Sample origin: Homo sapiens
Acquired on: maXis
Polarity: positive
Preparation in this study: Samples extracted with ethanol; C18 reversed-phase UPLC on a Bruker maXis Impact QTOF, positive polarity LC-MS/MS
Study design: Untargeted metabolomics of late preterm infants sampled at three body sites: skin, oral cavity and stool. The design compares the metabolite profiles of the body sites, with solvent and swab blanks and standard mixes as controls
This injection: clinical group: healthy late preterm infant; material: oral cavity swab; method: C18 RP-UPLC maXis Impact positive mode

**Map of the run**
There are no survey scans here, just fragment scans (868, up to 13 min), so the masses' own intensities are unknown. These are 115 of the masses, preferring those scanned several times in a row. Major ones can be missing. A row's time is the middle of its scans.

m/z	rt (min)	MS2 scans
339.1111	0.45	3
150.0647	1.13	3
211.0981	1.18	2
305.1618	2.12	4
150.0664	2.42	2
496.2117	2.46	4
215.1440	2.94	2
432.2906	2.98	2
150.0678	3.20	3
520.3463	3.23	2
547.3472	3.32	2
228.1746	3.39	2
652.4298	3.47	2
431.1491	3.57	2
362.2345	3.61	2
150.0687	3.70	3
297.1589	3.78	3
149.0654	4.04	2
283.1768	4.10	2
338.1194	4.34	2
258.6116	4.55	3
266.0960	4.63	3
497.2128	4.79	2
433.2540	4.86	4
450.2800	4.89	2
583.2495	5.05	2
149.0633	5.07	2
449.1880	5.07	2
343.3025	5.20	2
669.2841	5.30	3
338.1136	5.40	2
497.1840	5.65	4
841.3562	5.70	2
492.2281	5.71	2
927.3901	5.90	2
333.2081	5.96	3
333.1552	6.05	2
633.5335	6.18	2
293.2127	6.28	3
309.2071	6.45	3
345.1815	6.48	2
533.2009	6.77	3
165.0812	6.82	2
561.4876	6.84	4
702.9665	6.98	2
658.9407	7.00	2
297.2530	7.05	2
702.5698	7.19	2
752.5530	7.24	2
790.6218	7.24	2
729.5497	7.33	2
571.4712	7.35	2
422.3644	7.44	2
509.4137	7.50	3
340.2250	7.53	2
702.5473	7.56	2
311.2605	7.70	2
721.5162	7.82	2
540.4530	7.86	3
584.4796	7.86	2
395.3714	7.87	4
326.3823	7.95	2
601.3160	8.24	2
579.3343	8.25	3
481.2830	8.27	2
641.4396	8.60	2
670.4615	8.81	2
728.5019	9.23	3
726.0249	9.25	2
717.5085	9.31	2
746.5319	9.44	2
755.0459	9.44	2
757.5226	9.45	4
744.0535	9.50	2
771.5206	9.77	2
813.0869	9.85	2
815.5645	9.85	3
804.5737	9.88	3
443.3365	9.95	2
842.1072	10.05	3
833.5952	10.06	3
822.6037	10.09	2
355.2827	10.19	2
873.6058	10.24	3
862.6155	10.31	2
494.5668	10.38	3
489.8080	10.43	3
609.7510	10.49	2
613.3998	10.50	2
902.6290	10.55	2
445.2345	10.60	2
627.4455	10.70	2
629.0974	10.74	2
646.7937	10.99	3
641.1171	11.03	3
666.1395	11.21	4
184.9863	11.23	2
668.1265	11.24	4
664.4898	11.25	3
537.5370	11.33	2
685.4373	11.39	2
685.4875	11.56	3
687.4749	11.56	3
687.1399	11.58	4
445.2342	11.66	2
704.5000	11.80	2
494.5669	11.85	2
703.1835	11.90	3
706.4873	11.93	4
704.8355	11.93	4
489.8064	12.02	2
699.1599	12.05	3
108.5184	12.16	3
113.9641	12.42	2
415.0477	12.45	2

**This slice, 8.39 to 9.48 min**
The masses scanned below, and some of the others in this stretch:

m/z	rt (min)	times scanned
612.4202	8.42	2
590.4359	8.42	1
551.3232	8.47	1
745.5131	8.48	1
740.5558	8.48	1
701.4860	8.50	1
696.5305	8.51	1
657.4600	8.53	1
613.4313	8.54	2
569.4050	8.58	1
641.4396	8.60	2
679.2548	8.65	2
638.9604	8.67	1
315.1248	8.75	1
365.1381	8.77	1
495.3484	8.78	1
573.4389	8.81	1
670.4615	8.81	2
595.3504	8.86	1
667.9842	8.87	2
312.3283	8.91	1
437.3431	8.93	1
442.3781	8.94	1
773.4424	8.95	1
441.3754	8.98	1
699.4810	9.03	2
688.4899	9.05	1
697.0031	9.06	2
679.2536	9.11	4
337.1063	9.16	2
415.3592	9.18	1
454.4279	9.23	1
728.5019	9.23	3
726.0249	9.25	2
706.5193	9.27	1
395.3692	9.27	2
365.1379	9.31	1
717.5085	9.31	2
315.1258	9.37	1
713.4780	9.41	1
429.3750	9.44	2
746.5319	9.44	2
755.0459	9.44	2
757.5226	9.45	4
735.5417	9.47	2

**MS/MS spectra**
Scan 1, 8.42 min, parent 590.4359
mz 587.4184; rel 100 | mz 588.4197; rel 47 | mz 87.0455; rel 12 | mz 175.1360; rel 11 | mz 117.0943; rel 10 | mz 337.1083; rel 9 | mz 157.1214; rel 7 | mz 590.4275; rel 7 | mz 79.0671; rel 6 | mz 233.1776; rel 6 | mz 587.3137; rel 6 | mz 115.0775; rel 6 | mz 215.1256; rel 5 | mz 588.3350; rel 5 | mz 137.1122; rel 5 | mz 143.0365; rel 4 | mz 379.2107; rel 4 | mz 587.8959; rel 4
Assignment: By mass alone: 115.0775 C6H11O2+, 87.0455 C4H7O2+. Formula: undetermined. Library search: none.

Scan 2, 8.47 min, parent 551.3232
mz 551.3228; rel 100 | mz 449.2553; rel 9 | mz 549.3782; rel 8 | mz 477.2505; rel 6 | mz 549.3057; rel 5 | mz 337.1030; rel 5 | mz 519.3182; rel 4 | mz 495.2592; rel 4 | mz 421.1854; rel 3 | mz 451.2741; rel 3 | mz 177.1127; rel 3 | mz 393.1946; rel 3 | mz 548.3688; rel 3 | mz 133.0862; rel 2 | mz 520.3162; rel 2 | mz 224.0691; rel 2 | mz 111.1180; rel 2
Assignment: Tentative composition C33H44FN2O4+. A better scan would help confirm this. Estimated probability 0.72.
Candidates for C33H43FN2O4 [M+H]+, with the chance of each:
Cc1nc2c(cc(C3CCC(C)(C)CC3)n2C)c(-c2cc(F)c3c(c2C)CCCO3)c1C(OC(C)(C)C)C(=O)O (27%)
something else (73%)
Peak assignments:
111.1180 C8H15+
224.0691 C14H10NO2+
421.1854 C26H26FO4+ loss of C7H18N2
449.2553 C31H33N2O+
477.2505 C29H34FN2O3+ loss of C4H10O
519.3182 C32H43N2O4+ loss of CHF
551.3228 C33H44FN2O4+ (precursor)

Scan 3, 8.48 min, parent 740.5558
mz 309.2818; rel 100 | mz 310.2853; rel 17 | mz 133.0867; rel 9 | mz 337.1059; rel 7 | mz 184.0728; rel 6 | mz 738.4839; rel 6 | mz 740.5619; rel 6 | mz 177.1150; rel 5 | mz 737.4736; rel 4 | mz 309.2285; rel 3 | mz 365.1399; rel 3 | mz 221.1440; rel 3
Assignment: Likely formula C38H74O12 ([M+NH4]+, ion C38H78NO12+). A better scan would help confirm this. Estimated probability 0.85.
Candidates for C38H74O12 [M+NH4]+, with the chance of each:
CCCCCCCCC=CCCCCCCCC(=O)OCCOCCOCCOCCOCCOCCOCCOCCOCCOCCO (in silico) (18%)
something else (82%)
Peak assignments:
133.0867 C6H13O3+
309.2818 C20H37O2+
740.5619 C38H78NO12+ (precursor)

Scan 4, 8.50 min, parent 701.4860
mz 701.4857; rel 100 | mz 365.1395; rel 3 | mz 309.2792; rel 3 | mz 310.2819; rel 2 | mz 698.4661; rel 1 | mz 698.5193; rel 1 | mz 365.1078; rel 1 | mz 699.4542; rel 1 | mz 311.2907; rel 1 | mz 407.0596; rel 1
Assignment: Tentative composition C36H70NaO11+. A better scan would help confirm this.

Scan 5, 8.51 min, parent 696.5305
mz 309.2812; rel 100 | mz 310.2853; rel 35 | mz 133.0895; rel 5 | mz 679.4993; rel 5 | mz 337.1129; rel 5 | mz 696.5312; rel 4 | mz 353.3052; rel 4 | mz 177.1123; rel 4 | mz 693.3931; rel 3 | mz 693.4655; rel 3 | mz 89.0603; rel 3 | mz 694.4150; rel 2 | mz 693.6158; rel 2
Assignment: Tentatively CCCCCCCCC=CCCCCCCCC(=O)OCCOCCOCCOCCOCCOCCOCCOCCOCCO or a related isomer (C36H70O11, [M+NH4]+). Estimated probability 0.55.
Peak assignments:
309.2812 C20H37O2+
337.1129 C13H21O10+
679.4993 C36H71O11+ loss of NH3
696.5312 C36H74NO11+ (precursor)

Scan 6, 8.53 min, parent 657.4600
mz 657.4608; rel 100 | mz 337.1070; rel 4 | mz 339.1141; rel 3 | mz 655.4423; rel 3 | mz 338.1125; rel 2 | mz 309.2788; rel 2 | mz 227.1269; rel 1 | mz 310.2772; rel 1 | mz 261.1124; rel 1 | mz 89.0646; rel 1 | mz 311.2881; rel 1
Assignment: Composition C34H66NaO10+; not identified further. Another ion of the same compound would help confirm this.

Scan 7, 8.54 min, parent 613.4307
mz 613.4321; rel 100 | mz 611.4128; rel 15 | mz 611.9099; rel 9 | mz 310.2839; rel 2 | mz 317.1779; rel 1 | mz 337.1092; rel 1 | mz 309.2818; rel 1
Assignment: Tentative composition C32H62NaO9+. Another ion of the same compound would help confirm this.

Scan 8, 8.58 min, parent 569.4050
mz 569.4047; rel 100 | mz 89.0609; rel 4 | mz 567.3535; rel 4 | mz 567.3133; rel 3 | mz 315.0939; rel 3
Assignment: Composition C30H58NaO8+; not identified further. Another ion of the same compound would help confirm this.

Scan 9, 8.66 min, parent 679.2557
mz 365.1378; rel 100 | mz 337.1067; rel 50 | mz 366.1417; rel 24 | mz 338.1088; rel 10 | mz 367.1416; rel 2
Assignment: Tentative formulas, best first: C33H43O15+, score 0.19; C40H39O10+, score 0.11; C28H43N2O17+, score 0.10. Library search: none.

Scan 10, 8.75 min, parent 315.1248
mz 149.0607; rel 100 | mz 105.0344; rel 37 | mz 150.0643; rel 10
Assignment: Likely Diethylene glycol dibenzoate, O=C(OCCOCCOC(=O)c1ccccc1)c1ccccc1 or a close isomer (C18H18O5, [M+H]+). Estimated probability 0.89.
Candidates for C18H18O5 [M+H]+, with the chance of each:
Diethylene glycol dibenzoate, O=C(OCCOCCOC(=O)c1ccccc1)c1ccccc1 (45%)
something else (55%)
Peak assignments:
105.0344 C7H5O+
149.0607 C9H9O2+ loss of C9H10O3

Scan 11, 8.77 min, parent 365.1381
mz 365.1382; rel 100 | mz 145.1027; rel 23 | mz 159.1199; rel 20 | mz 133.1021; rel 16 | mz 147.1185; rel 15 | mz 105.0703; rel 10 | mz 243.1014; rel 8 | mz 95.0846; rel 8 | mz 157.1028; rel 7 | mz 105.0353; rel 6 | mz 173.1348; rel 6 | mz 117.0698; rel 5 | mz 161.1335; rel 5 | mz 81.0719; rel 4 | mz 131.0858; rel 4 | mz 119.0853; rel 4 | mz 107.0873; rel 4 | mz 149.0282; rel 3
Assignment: Tentative composition C22H21O5+. Estimated probability 0.68.
Peak assignments:
81.0719 C6H9+
95.0846 C7H11+
105.0353 C7H5O+
105.0703 C8H9+
107.0873 C8H11+
117.0698 C9H9+
119.0853 C9H11+
131.0858 C10H11+
133.1021 C10H13+
145.1027 C11H13+
147.1185 C11H15+
157.1028 C12H13+
243.1014 C15H15O3+ loss of C7H6O2
365.1382 C22H21O5+ (precursor)

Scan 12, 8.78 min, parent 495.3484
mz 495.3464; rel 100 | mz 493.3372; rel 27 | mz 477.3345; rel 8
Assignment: Tentative composition C30H48NaO4+. A better scan would help confirm this.

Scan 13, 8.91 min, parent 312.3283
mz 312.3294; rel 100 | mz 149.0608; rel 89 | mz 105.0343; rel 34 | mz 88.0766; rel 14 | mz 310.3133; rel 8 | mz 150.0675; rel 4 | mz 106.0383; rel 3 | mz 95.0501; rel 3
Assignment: Composition C20H42NO+; not identified further. A better scan would help confirm this.

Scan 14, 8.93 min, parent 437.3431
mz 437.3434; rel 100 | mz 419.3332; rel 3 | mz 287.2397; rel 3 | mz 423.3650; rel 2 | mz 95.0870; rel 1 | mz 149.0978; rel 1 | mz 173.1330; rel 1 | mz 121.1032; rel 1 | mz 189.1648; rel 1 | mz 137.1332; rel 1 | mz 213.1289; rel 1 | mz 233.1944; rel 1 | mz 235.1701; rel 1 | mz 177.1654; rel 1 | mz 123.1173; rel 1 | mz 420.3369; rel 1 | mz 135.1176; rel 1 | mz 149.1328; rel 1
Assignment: Tentative composition C30H45O2+. Estimated probability 0.87.
Peak assignments:
95.0870 C7H11+
121.1032 C9H13+
123.1173 C9H15+
135.1176 C10H15+
137.1332 C10H17+
149.0978 C10H13O+
149.1328 C11H17+
173.1330 C13H17+
177.1654 C13H21+
189.1648 C14H21+
213.1289 C15H17O+
235.1701 C15H23O2+
287.2397 C20H31O+ loss of C10H14O
419.3332 C30H43O+ loss of H2O
437.3434 C30H45O2+ (precursor)

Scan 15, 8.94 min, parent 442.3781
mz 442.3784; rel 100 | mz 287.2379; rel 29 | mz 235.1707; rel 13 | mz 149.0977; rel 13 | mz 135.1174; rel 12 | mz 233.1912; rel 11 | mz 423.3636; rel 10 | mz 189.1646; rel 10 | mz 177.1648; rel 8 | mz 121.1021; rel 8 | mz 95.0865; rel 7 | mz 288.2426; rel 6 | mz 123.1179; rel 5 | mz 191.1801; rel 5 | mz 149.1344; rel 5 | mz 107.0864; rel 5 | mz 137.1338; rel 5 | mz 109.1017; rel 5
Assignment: Tentative composition C30H49O2+. The selected precursor is its M+1 isotope peak. Estimated probability 0.75.

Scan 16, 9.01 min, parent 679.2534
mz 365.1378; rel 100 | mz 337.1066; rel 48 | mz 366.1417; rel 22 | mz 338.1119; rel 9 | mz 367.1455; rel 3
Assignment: Tentative formulas, best first: C40H39O10+, score 0.33. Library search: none.

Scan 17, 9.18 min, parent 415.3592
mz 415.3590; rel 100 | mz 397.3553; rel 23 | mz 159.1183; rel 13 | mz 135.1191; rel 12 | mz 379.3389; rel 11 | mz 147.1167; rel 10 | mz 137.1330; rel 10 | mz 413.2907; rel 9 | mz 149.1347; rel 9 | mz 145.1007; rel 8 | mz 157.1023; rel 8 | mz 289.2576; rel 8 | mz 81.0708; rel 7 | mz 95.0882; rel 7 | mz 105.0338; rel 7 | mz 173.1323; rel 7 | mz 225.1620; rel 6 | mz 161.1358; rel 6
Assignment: Tentative composition C28H47O2+. Estimated probability 0.74.
Candidates for C28H46O2 [M+H]+, with the chance of each:
CC(C)C(C)C=CC(C)C1CCC2C3CC(=O)C4CCC(O)CC4(C)C3CCC12C (8%)
CCC(CCCC1CCC2C3CC=C4CC(O)CCC4(C)C3CCC12C)C1(C)CO1 (7%)
24-methylene-cholest-5-en-3beta,23R-diol, C=C(C(C)C)C(O)CC(C)C1CCC2C3CC=C4CC(O)CCC4(C)C3CCC12C (6%)
CC(C)=C(C)CCC(C)C1C(O)CC2C3CC=C4CC(O)CCC4(C)C3CCC21C (5%)
something else (74%)
Peak assignments:
81.0708 C6H9+
105.0338 C7H5O+
137.1330 C10H17+
145.1007 C11H13+
147.1167 C11H15+
157.1023 C12H13+
159.1183 C12H15+
173.1323 C13H17+
225.1620 C17H21+
379.3389 C28H43+ loss of 2 H2O
415.3590 C28H47O2+ (precursor)

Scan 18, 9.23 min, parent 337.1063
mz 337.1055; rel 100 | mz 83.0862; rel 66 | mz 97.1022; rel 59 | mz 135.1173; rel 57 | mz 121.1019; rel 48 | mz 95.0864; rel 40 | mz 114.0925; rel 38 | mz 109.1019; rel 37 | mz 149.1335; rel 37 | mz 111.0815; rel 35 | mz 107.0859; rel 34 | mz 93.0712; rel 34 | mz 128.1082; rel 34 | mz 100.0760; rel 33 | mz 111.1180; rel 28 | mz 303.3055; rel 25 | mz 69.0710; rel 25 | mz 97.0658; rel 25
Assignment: Tentative composition C18H18NaO5+. A better scan would help confirm this. Estimated probability 0.83.
Peak assignments:
69.0710 C5H9+
83.0862 C6H11+
93.0712 C7H9+
95.0864 C7H11+
97.0658 C6H9O+
97.1022 C7H13+
107.0859 C8H11+
109.1019 C8H13+
111.0815 C7H11O+
121.1019 C9H13+
135.1173 C10H15+
337.1055 C18H18NaO5+ (precursor)

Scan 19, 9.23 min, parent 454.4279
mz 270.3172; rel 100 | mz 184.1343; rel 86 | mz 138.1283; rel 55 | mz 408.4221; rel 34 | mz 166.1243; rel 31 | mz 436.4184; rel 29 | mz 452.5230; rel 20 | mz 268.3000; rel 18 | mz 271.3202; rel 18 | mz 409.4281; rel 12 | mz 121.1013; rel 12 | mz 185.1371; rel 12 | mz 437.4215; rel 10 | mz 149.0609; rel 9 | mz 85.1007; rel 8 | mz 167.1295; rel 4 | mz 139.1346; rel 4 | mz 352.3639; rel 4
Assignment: Tentatively 10-(octadecylamino)-10-oxodecanoic acid, CCCCCCCCCCCCCCCCCCNC(=O)CCCCCCCCC(=O)O or a related isomer (C28H55NO3, [M+H]+). Estimated probability 0.62. Likely class: Fatty Acyls. A better scan would help confirm this.
Peak assignments:
85.1007 C6H13+
121.1013 C9H13+
138.1283 C9H16N+
166.1243 C10H16NO+
184.1343 C10H18NO2+
268.3000 C18H38N+ loss of C10H18O3
270.3172 C18H40N+ loss of C10H16O3
408.4221 C27H54NO+ loss of CH2O2
436.4184 C28H54NO2+ loss of H2O

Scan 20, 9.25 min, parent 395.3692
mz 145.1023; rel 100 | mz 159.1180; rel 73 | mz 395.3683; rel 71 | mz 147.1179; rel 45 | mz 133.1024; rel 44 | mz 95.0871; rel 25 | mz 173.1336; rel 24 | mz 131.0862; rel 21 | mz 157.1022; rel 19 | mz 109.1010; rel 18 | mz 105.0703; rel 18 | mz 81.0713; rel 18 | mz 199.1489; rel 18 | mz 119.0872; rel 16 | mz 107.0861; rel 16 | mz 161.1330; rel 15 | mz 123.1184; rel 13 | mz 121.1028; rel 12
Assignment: Likely formula C29H50O2 ([M+H-2H2O]+, ion C29H47+). Estimated probability 0.90. Likely class: Steroids and steroid derivatives.
Peak assignments:
81.0713 C6H9+
95.0871 C7H11+
105.0703 C8H9+
107.0861 C8H11+
109.1010 C8H13+
119.0872 C9H11+
121.1028 C9H13+
123.1184 C9H15+
131.0862 C10H11+
133.1024 C10H13+
145.1023 C11H13+
147.1179 C11H15+
157.1022 C12H13+
159.1180 C12H15+
161.1330 C12H17+
173.1336 C13H17+
199.1489 C15H19+ loss of C14H28
395.3683 C29H47+ (precursor)

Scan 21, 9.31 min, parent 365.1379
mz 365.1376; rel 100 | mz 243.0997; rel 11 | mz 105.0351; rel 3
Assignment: Tentative composition C20H22NaO5+. Estimated probability 0.63.
Candidates for C20H22O5 [M+Na]+, with the chance of each:
Di(propylene glycol) dibenzoate, CC(COCC(C)OC(=O)c1ccccc1)OC(=O)c1ccccc1 (29%)
2-(2-benzoyloxypropoxy)propyl benzoate, CC(COC(=O)c1ccccc1)OCC(C)OC(=O)c1ccccc1 (9%)
3-(3-benzoyloxypropoxy)propyl benzoate, O=C(OCCCOCCCOC(=O)c1ccccc1)c1ccccc1 (6%)
[2-(benzoyloxymethyl)-2-(hydroxymethyl)butyl] benzoate, CCC(CO)(COC(=O)c1ccccc1)COC(=O)c1ccccc1 (5%)
something else (51%)
Peak assignments:
105.0351 C7H5O+
365.1376 C20H22NaO5+ (precursor)

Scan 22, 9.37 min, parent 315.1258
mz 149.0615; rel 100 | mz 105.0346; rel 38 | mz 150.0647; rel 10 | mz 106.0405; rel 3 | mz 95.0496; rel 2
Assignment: Likely Diethylene glycol dibenzoate, O=C(OCCOCCOC(=O)c1ccccc1)c1ccccc1 or a close isomer (C18H18O5, [M+H]+). Estimated probability 0.89.
Candidates for C18H18O5 [M+H]+, with the chance of each:
Diethylene glycol dibenzoate, O=C(OCCOCCOC(=O)c1ccccc1)c1ccccc1 (45%)
something else (55%)
Peak assignments:
105.0346 C7H5O+
149.0615 C9H9O2+ loss of C9H10O3

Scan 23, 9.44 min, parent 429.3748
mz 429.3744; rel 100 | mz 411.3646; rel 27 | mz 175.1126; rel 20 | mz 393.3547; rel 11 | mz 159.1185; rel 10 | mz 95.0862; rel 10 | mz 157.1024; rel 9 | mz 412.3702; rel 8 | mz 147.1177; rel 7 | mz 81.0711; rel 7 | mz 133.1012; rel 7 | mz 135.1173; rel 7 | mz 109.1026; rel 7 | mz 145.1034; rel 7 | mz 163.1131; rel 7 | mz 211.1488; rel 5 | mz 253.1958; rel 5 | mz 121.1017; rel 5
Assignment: Tentatively CCC(CCC(C)C1CCC2C3C(=O)C=C4CC(O)CCC4(C)C3CCC12C)C(C)C or a related isomer (C29H48O2, [M+H]+). Estimated probability 0.51. Likely class: Steroids and steroid derivatives.
Candidates for C29H48O2 [M+H]+, with the chance of each:
CCC(CCC(C)C1CCC2C3C(=O)C=C4CC(O)CCC4(C)C3CCC12C)C(C)C (24%)
6alpha-hydroxystigmast-4-en-3-one, CCC(CCC(C)C1CCC2C3CC(O)C4=CC(=O)CCC4(C)C3CCC12C)C(C)C (10%)
CCC(CCC(C)C1CCC2C3C(C=O)=C4CC(O)CCC4(C)C3CCC12C)C(C)C (5%)
something else (61%)
Peak assignments:
81.0711 C6H9+
95.0862 C7H11+
109.1026 C8H13+
121.1017 C9H13+
133.1012 C10H13+
135.1173 C10H15+
147.1177 C11H15+
157.1024 C12H13+
159.1185 C12H15+
163.1131 C11H15O+
175.1126 C12H15O+
211.1488 C16H19+
393.3547 C29H45+ loss of 2 H2O
411.3646 C29H47O+ loss of H2O
429.3744 C29H49O2+ (precursor)

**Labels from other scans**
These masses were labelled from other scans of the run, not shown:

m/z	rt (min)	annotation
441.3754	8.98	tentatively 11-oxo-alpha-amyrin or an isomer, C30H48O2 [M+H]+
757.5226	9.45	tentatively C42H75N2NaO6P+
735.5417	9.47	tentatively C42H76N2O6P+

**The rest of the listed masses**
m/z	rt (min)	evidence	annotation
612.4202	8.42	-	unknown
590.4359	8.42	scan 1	unknown
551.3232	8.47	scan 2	tentatively C33H44FN2O4+
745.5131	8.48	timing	probably [M+Na]+ of the molecule that gives 740.5558 (C38H74O12)
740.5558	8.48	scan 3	probably C38H74O12 [M+NH4]+
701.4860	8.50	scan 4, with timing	probably [M+Na]+ of the molecule that gives 696.5305 (C36H70O11), usually a lab contaminant
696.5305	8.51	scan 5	tentatively CCCCCCCCC=CCCCCCCCC(=O)OCCOCCOCCOCCOCCOCCOCCOCCOCCO or an isomer, C36H70O11 [M+NH4]+, usually a lab contaminant
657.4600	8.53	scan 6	probably C34H66NaO10+
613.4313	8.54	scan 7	tentatively C32H62NaO9+
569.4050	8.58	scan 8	probably C30H58NaO8+
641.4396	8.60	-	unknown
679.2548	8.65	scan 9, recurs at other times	unknown (perhaps background, or a peak's tail)
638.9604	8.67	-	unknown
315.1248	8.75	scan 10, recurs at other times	likely Diethylene glycol dibenzoate or an isomer, C18H18O5 [M+H]+, usually a lab contaminant (perhaps background, or a peak's tail)
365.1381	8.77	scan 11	tentatively C22H21O5+
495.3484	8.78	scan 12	tentatively C30H48NaO4+
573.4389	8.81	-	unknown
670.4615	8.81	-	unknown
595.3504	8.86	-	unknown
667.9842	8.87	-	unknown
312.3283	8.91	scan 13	probably C20H42NO+
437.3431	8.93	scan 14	tentatively C30H45O2+
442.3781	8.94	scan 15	perhaps an isotope peak of C30H49O2+
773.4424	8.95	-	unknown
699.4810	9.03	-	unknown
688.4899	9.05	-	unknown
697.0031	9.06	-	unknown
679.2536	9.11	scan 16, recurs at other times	unknown (perhaps background, or a peak's tail)
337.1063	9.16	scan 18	tentatively C18H18NaO5+
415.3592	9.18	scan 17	tentatively C28H47O2+
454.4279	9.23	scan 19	tentatively 10-(octadecylamino)-10-oxodecanoic acid or an isomer, C28H55NO3 [M+H]+, usually a lab contaminant
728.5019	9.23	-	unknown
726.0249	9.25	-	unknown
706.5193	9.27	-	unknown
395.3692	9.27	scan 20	probably C29H50O2 [M+H-2H2O]+
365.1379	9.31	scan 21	tentatively C20H22NaO5+
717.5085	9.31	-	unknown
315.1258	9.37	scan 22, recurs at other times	likely Diethylene glycol dibenzoate or an isomer, C18H18O5 [M+H]+, usually a lab contaminant (perhaps background, or a peak's tail)
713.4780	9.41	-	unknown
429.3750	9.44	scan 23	tentatively CCC(CCC(C)C1CCC2C3C(=O)C=C4CC(O)CCC4(C)C3CCC12C)C(C)C or an isomer, C29H48O2 [M+H]+
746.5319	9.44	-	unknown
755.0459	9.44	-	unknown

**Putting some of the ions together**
- At 8.48 min, 2 masses probably come from one molecule, C38H74O12: 740.5558 [M+NH4]+ and 745.5131 [M+Na]+.
- At 8.51 min, 2 masses probably come from one molecule, tentatively CCCCCCCCC=CCCCCCCCC(=O)OCCOCCOCCOCCOCCOCCOCCOCCOCCO or an isomer (C36H70O11), usually a lab contaminant: 696.5305 [M+NH4]+ and 701.4860 [M+Na]+.